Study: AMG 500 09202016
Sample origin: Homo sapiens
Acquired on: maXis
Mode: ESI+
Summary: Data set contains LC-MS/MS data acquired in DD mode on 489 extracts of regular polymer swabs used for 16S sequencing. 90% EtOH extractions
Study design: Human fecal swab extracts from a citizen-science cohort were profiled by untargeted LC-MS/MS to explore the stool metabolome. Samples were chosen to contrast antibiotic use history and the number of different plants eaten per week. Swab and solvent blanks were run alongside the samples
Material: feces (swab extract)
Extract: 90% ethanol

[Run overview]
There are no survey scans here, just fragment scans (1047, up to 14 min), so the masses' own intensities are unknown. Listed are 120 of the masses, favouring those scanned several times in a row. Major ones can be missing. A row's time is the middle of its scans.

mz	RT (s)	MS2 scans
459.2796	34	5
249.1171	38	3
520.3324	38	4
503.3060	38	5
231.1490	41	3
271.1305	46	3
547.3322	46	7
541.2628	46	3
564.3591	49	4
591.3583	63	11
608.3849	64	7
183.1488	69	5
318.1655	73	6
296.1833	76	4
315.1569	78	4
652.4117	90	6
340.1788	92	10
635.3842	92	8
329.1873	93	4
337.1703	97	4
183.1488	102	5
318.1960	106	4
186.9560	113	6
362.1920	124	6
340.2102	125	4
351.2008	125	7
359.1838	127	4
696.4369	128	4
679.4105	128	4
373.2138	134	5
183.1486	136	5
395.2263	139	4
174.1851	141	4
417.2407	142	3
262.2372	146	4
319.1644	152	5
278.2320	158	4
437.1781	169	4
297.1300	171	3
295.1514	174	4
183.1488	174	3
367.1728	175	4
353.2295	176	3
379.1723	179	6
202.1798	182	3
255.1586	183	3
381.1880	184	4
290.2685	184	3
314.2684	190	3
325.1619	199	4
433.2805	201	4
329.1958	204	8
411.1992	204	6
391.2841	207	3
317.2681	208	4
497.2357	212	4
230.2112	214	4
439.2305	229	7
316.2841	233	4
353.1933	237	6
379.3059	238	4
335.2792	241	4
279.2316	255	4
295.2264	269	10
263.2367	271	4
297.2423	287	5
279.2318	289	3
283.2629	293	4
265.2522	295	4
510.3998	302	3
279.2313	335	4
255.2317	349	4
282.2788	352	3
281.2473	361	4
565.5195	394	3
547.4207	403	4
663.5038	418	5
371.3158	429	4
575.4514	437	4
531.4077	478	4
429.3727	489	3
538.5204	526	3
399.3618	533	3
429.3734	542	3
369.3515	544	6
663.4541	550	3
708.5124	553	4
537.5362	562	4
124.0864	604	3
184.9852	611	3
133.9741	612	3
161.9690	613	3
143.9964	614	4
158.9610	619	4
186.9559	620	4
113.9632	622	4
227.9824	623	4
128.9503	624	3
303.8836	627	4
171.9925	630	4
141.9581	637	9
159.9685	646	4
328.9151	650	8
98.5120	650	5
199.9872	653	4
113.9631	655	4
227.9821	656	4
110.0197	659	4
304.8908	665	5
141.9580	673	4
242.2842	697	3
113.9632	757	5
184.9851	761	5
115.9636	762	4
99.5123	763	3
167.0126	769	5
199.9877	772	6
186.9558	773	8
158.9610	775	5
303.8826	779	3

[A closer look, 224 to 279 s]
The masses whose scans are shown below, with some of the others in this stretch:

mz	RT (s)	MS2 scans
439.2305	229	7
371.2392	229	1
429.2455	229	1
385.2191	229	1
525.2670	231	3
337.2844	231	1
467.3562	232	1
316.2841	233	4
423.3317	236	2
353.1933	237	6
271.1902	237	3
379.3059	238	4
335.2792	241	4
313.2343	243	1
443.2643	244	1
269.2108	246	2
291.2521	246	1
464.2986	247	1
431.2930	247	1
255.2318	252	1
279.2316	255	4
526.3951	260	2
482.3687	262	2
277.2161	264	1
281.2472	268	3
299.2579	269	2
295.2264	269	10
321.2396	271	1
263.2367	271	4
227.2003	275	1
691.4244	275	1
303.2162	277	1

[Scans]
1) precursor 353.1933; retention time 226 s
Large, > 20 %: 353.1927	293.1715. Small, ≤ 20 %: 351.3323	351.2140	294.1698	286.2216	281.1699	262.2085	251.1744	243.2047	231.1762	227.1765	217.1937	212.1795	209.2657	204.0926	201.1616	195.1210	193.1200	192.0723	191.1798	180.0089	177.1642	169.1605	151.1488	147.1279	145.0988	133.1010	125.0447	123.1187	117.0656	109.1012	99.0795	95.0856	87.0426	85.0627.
The ion is C17H30NaO6+. (p = 0.91).
Peaks:
- 353.1927 = precursor
- 293.1715 = C15H26NaO4+ (loss of C2H4O2)
- 217.1937 = C16H25+
- 195.1210 = C8H19O5+
- 193.1200 = C10H18NaO2+
- 133.1010 = C10H13+
- 125.0447 = C3H9O5+
- 109.1012 = C8H13+
- 99.0795 = C6H11O+
- 95.0856 = C7H11+

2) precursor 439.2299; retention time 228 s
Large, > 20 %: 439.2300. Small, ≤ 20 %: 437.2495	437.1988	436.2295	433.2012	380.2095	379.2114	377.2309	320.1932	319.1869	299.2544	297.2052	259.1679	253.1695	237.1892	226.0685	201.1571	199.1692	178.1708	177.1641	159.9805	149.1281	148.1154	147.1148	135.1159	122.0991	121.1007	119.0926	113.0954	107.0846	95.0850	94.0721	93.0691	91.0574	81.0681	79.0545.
Likely formula C21H36O8 ([M+Na]+, ion C21H36NaO8+). (p = 0.96).
Peaks:
- 439.2300 = precursor
- 379.2114 = C21H31O6+
- 319.1869 = C17H28NaO4+
- 297.2052 = C17H29O4+
- 199.1692 = C12H23O2+
- 135.1159 = C10H15+
- 121.1007 = C9H13+
- 113.0954 = C7H13O+
- 107.0846 = C8H11+
- 95.0850 = C7H11+
- 93.0691 = C7H9+
- 79.0545 = C6H7+

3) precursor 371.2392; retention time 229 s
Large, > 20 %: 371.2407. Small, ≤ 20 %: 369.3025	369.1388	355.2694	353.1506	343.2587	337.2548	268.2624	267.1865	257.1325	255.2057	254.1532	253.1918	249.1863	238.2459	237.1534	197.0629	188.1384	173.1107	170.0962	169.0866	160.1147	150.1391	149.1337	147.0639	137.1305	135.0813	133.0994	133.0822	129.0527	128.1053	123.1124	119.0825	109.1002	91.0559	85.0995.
Ion formula probably C18H36NaO6+. Another ion of the same compound would help confirm this.

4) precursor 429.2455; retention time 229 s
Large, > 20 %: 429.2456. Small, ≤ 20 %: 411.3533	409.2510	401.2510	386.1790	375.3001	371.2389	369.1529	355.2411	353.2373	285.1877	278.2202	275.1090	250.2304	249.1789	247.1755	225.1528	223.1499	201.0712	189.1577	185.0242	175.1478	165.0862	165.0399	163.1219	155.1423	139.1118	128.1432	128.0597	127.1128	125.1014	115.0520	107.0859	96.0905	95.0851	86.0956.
Fragments with one fitting formula: 165.0399 C6H5N4O2+, 163.1219 C10H15N2+, 155.1423 C10H19O+, 128.1432 C8H18N+, 95.0851 C7H11+, 86.0956 C5H12N+.

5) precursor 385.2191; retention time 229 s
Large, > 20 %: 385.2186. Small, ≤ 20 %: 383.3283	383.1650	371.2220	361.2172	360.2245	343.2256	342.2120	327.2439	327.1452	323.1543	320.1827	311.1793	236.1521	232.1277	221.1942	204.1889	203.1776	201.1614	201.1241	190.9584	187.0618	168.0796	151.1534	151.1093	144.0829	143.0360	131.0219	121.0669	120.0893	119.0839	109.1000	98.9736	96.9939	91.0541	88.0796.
Losses from the precursor: HNCO to 342.2120. Fragments with one fitting formula: 91.0541 C7H7+.

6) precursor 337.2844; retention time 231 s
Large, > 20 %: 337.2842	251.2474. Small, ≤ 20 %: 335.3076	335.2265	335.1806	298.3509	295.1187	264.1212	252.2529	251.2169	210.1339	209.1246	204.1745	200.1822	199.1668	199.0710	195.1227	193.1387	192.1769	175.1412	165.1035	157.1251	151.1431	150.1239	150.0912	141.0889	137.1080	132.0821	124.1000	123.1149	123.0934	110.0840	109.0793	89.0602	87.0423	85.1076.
Likely formula C20H36N2O2 ([M+H]+, ion C20H37N2O2+). (p = 0.71).
Possible structures for C20H36N2O2 [M+H]+ (probability):
- 0.04 3-(2-decyl-3-propylimidazol-1-ium-1-yl)-2-methylpropanoate, CCCCCCCCCCc1n(CCC)cc[n+]1CC(C)C(=O)[O-]
- 0.03 CCCCCCCCCc1n(CCCC)cc[n+]1CC(C)C(=O)[O-]
- 0.03 4-(3-ethyl-2-undecylimidazol-1-ium-1-yl)butanoic acid, CCCCCCCCCCCc1n(CC)cc[n+]1CCCC(=O)[O-]
- 0.90 not listed
Peaks:
- 337.2842 = precursor
- 251.2474 = C16H31N2+ (loss of C4H6O2)
- 204.1745 = C14H22N+
- 150.0912 = C9H12NO+

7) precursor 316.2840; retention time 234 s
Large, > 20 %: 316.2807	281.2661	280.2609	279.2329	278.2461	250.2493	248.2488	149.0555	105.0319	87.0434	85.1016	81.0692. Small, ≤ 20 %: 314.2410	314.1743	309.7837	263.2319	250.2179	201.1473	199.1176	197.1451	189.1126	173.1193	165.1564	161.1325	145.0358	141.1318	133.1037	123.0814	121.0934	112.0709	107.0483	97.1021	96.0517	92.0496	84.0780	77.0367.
Ion formula probably C18H38NO3+.

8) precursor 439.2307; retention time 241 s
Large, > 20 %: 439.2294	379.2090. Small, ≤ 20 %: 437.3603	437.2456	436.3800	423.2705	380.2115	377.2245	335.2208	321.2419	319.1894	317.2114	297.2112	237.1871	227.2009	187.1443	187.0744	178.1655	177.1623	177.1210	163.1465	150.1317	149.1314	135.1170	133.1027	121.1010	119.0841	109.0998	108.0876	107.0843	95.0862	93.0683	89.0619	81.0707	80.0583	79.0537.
Likely formula C21H36O8 ([M+Na]+, ion C21H36NaO8+). (p = 0.95).
Peaks:
- 439.2294 = precursor
- 379.2090 = C21H31O6+
- 335.2208 = C20H31O4+
- 321.2419 = C20H33O3+
- 319.1894 = C19H27O4+
- 177.1623 = C13H21+
- 149.1314 = C11H17+
- 135.1170 = C10H15+
- 121.1010 = C9H13+
- 119.0841 = C9H11+
- 109.0998 = C8H13+
- 107.0843 = C8H11+
- 79.0537 = C6H7+

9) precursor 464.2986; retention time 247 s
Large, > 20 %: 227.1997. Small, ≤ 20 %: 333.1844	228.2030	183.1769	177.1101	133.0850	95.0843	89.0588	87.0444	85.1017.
Fragments with one fitting formula: 133.0850 C6H13O3+, 89.0588 C4H9O2+.

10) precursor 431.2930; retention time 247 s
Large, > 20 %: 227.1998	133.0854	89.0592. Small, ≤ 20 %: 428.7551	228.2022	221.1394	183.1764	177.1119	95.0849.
Fragments with one fitting formula: 133.0854 C6H13O3+, 95.0849 C7H11+, 89.0592 C4H9O2+.

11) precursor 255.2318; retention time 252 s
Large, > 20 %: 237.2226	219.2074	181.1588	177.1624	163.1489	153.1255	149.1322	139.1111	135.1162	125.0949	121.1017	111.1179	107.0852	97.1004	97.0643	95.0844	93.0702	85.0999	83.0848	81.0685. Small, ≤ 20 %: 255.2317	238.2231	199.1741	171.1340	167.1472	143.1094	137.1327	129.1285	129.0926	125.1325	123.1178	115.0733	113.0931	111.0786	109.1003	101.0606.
The ion is C16H31O2+.

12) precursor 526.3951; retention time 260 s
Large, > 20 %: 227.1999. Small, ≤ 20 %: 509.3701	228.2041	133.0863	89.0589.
[M+NH4]+ of C26H52O9; probably CCCCCCCCCCCC(=O)OCCOCCOCCOCCOCCOCCOCCO or a near isomer. (p = 0.73). Likely class: Fatty Acyls.
Peaks:
- 227.1999 = C14H27O2+

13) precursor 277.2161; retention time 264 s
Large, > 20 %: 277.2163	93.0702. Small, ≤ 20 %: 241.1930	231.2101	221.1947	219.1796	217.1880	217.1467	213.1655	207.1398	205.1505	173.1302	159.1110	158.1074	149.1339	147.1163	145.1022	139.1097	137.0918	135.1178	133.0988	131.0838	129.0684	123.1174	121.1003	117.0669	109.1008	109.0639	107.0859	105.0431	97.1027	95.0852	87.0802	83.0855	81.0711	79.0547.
The ion is C18H29O2+. This scan alone may not settle the call.

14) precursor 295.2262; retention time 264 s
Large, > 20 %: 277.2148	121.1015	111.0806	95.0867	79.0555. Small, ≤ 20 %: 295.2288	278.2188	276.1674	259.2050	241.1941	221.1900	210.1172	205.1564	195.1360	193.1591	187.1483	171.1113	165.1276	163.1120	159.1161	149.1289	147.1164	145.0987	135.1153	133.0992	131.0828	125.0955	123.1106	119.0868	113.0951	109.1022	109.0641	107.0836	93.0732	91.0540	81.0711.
The ion is C18H31O3+. (p = 1.00).
Peaks:
- 295.2288 = precursor
- 277.2148 = C18H29O2+ (loss of H2O)
- 259.2050 = C18H27O+ (loss of 2 H2O)
- 241.1941 = C18H25+ (loss of 3 H2O)
- 221.1900 = C15H25O+ (loss of C3H6O2)
- 165.1276 = C11H17O+
- 163.1120 = C11H15O+
- 159.1161 = C12H15+
- 147.1164 = C11H15+
- 125.0955 = C8H13O+
- 121.1015 = C9H13+
- 113.0951 = C7H13O+
- 111.0806 = C7H11O+
- 109.0641 = C7H9O+
- 91.0540 = C7H7+

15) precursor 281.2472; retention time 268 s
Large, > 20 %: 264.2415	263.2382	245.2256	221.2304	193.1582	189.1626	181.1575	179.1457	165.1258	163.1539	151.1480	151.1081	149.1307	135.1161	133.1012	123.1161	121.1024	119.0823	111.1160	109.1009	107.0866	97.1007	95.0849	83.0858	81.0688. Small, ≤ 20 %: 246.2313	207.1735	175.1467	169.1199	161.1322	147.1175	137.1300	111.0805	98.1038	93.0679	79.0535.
The ion is C18H33O2+. (p = 1.00).
Peaks:
- 245.2256 = C18H29+ (loss of 2 H2O)
- 207.1735 = C14H23O+ (loss of C4H10O)
- 193.1582 = C13H21O+ (loss of C5H12O)
- 181.1575 = C12H21O+
- 165.1258 = C11H17O+
- 151.1480 = C11H19+
- 135.1161 = C10H15+
- 133.1012 = C10H13+
- 123.1161 = C9H15+
- 111.1160 = C8H15+
- 111.0805 = C7H11O+
- 109.1009 = C8H13+
- 97.1007 = C7H13+
- 95.0849 = C7H11+
- 83.0858 = C6H11+
- 81.0688 = C6H9+
- 79.0535 = C6H7+

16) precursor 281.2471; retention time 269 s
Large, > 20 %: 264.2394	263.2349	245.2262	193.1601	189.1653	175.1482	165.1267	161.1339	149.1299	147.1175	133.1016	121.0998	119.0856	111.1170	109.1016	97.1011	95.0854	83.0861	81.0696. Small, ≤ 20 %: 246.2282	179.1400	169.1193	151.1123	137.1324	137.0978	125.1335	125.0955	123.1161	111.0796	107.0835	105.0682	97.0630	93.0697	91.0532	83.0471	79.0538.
The ion is C18H33O2+. This scan alone may not settle the call. (p = 0.98).
Peaks:
- 245.2262 = C18H29+ (loss of 2 H2O)
- 165.1267 = C11H17O+
- 137.1324 = C10H17+
- 133.1016 = C10H13+
- 125.0955 = C8H13O+
- 123.1161 = C9H15+
- 121.0998 = C9H13+
- 119.0856 = C9H11+
- 111.1170 = C8H15+
- 111.0796 = C7H11O+
- 109.1016 = C8H13+
- 97.1011 = C7H13+
- 95.0854 = C7H11+
- 93.0697 = C7H9+
- 91.0532 = C7H7+
- 83.0861 = C6H11+
- 81.0696 = C6H9+
- 79.0538 = C6H7+

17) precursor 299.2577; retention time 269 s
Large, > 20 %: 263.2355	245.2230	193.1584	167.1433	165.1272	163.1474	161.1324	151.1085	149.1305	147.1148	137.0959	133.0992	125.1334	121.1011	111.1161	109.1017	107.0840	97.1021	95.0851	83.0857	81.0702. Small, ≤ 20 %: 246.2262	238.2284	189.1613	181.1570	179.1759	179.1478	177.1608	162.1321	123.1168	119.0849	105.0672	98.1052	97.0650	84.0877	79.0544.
Likely formula C18H34O3 ([M+H]+, ion C18H35O3+). This scan alone may not settle the call. (p = 0.76).
Possible structures for C18H34O3 [M+H]+ (probability):
- 0.28 FA 18:1+1O, CCCCCCCCC1OC1CCCCCCCC(=O)O
- 0.04 10-Oxooctadecanoic acid, CCCCCCCCC(=O)CCCCCCCCC(=O)O
- 0.03 12-Oxooctadecanoic acid, CCCCCCC(=O)CCCCCCCCCCC(=O)O
- 0.65 not listed
Peaks:
- 263.2355 = C18H31O+ (loss of 2 H2O)
- 181.1570 = C12H21O+
- 167.1433 = C11H19O+
- 163.1474 = C12H19+
- 161.1324 = C12H17+
- 137.0959 = C9H13O+
- 123.1168 = C9H15+
- 121.1011 = C9H13+
- 119.0849 = C9H11+
- 111.1161 = C8H15+
- 109.1017 = C8H13+
- 97.0650 = C6H9O+
- 95.0851 = C7H11+
- 83.0857 = C6H11+
- 81.0702 = C6H9+
- 79.0544 = C6H7+

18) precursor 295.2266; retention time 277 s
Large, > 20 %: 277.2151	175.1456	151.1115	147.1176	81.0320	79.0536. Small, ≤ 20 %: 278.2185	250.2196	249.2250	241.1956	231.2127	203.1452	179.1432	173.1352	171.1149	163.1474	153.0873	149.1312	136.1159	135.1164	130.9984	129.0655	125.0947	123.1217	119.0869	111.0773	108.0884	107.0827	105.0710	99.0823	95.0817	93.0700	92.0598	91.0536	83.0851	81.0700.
The ion is C18H31O3+. (p = 1.00).
Peaks:
- 277.2151 = C18H29O2+ (loss of H2O)
- 179.1432 = C12H19O+
- 163.1474 = C12H19+
- 151.1115 = C10H15O+
- 149.1312 = C11H17+
- 135.1164 = C10H15+
- 125.0947 = C8H13O+
- 93.0700 = C7H9+
- 91.0536 = C7H7+
- 83.0851 = C6H11+
- 81.0700 = C6H9+
- 79.0536 = C6H7+

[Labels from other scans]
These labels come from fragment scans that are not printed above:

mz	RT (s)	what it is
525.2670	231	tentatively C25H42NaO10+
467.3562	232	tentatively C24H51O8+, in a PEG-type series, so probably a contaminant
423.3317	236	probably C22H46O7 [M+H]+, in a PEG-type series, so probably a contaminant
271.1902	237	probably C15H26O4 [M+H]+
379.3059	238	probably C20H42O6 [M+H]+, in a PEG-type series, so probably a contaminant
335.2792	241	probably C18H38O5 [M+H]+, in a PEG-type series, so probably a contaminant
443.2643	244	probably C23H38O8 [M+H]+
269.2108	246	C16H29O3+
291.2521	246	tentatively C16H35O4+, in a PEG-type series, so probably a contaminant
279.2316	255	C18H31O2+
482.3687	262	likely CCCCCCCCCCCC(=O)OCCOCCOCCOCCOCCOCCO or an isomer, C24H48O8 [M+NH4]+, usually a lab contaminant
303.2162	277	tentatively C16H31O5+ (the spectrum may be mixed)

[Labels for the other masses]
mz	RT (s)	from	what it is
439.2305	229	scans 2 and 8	probably C21H36O8 [M+Na]+
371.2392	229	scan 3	tentatively C18H36NaO6+
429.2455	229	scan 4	unknown
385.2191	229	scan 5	unknown
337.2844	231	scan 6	probably C20H36N2O2 [M+H]+
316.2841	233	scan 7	tentatively C18H38NO3+
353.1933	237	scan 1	C17H30NaO6+
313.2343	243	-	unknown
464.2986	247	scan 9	unknown
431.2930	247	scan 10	unknown
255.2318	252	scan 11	probably C16H31O2+
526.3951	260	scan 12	likely CCCCCCCCCCCC(=O)OCCOCCOCCOCCOCCOCCOCCO or an isomer, C26H52O9 [M+NH4]+, usually a lab contaminant
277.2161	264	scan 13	probably C18H29O2+
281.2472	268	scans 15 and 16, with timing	probably [M+H-H2O]+ of the molecule that gives 299.2579 (C18H34O3)
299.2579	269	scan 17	probably C18H34O3 [M+H]+
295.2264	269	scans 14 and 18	C18H31O3+
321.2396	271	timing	probably [M+Na]+ of the molecule that gives 299.2579 (C18H34O3)
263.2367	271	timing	probably [M+H-2H2O]+ of the molecule that gives 299.2579 (C18H34O3)
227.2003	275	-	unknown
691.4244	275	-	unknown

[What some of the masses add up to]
- At 269 s, 4 masses probably come from one molecule, C18H34O3: 299.2579 [M+H]+, 321.2396 [M+Na]+, 281.2472 [M+H-H2O]+ and 263.2367 [M+H-2H2O]+.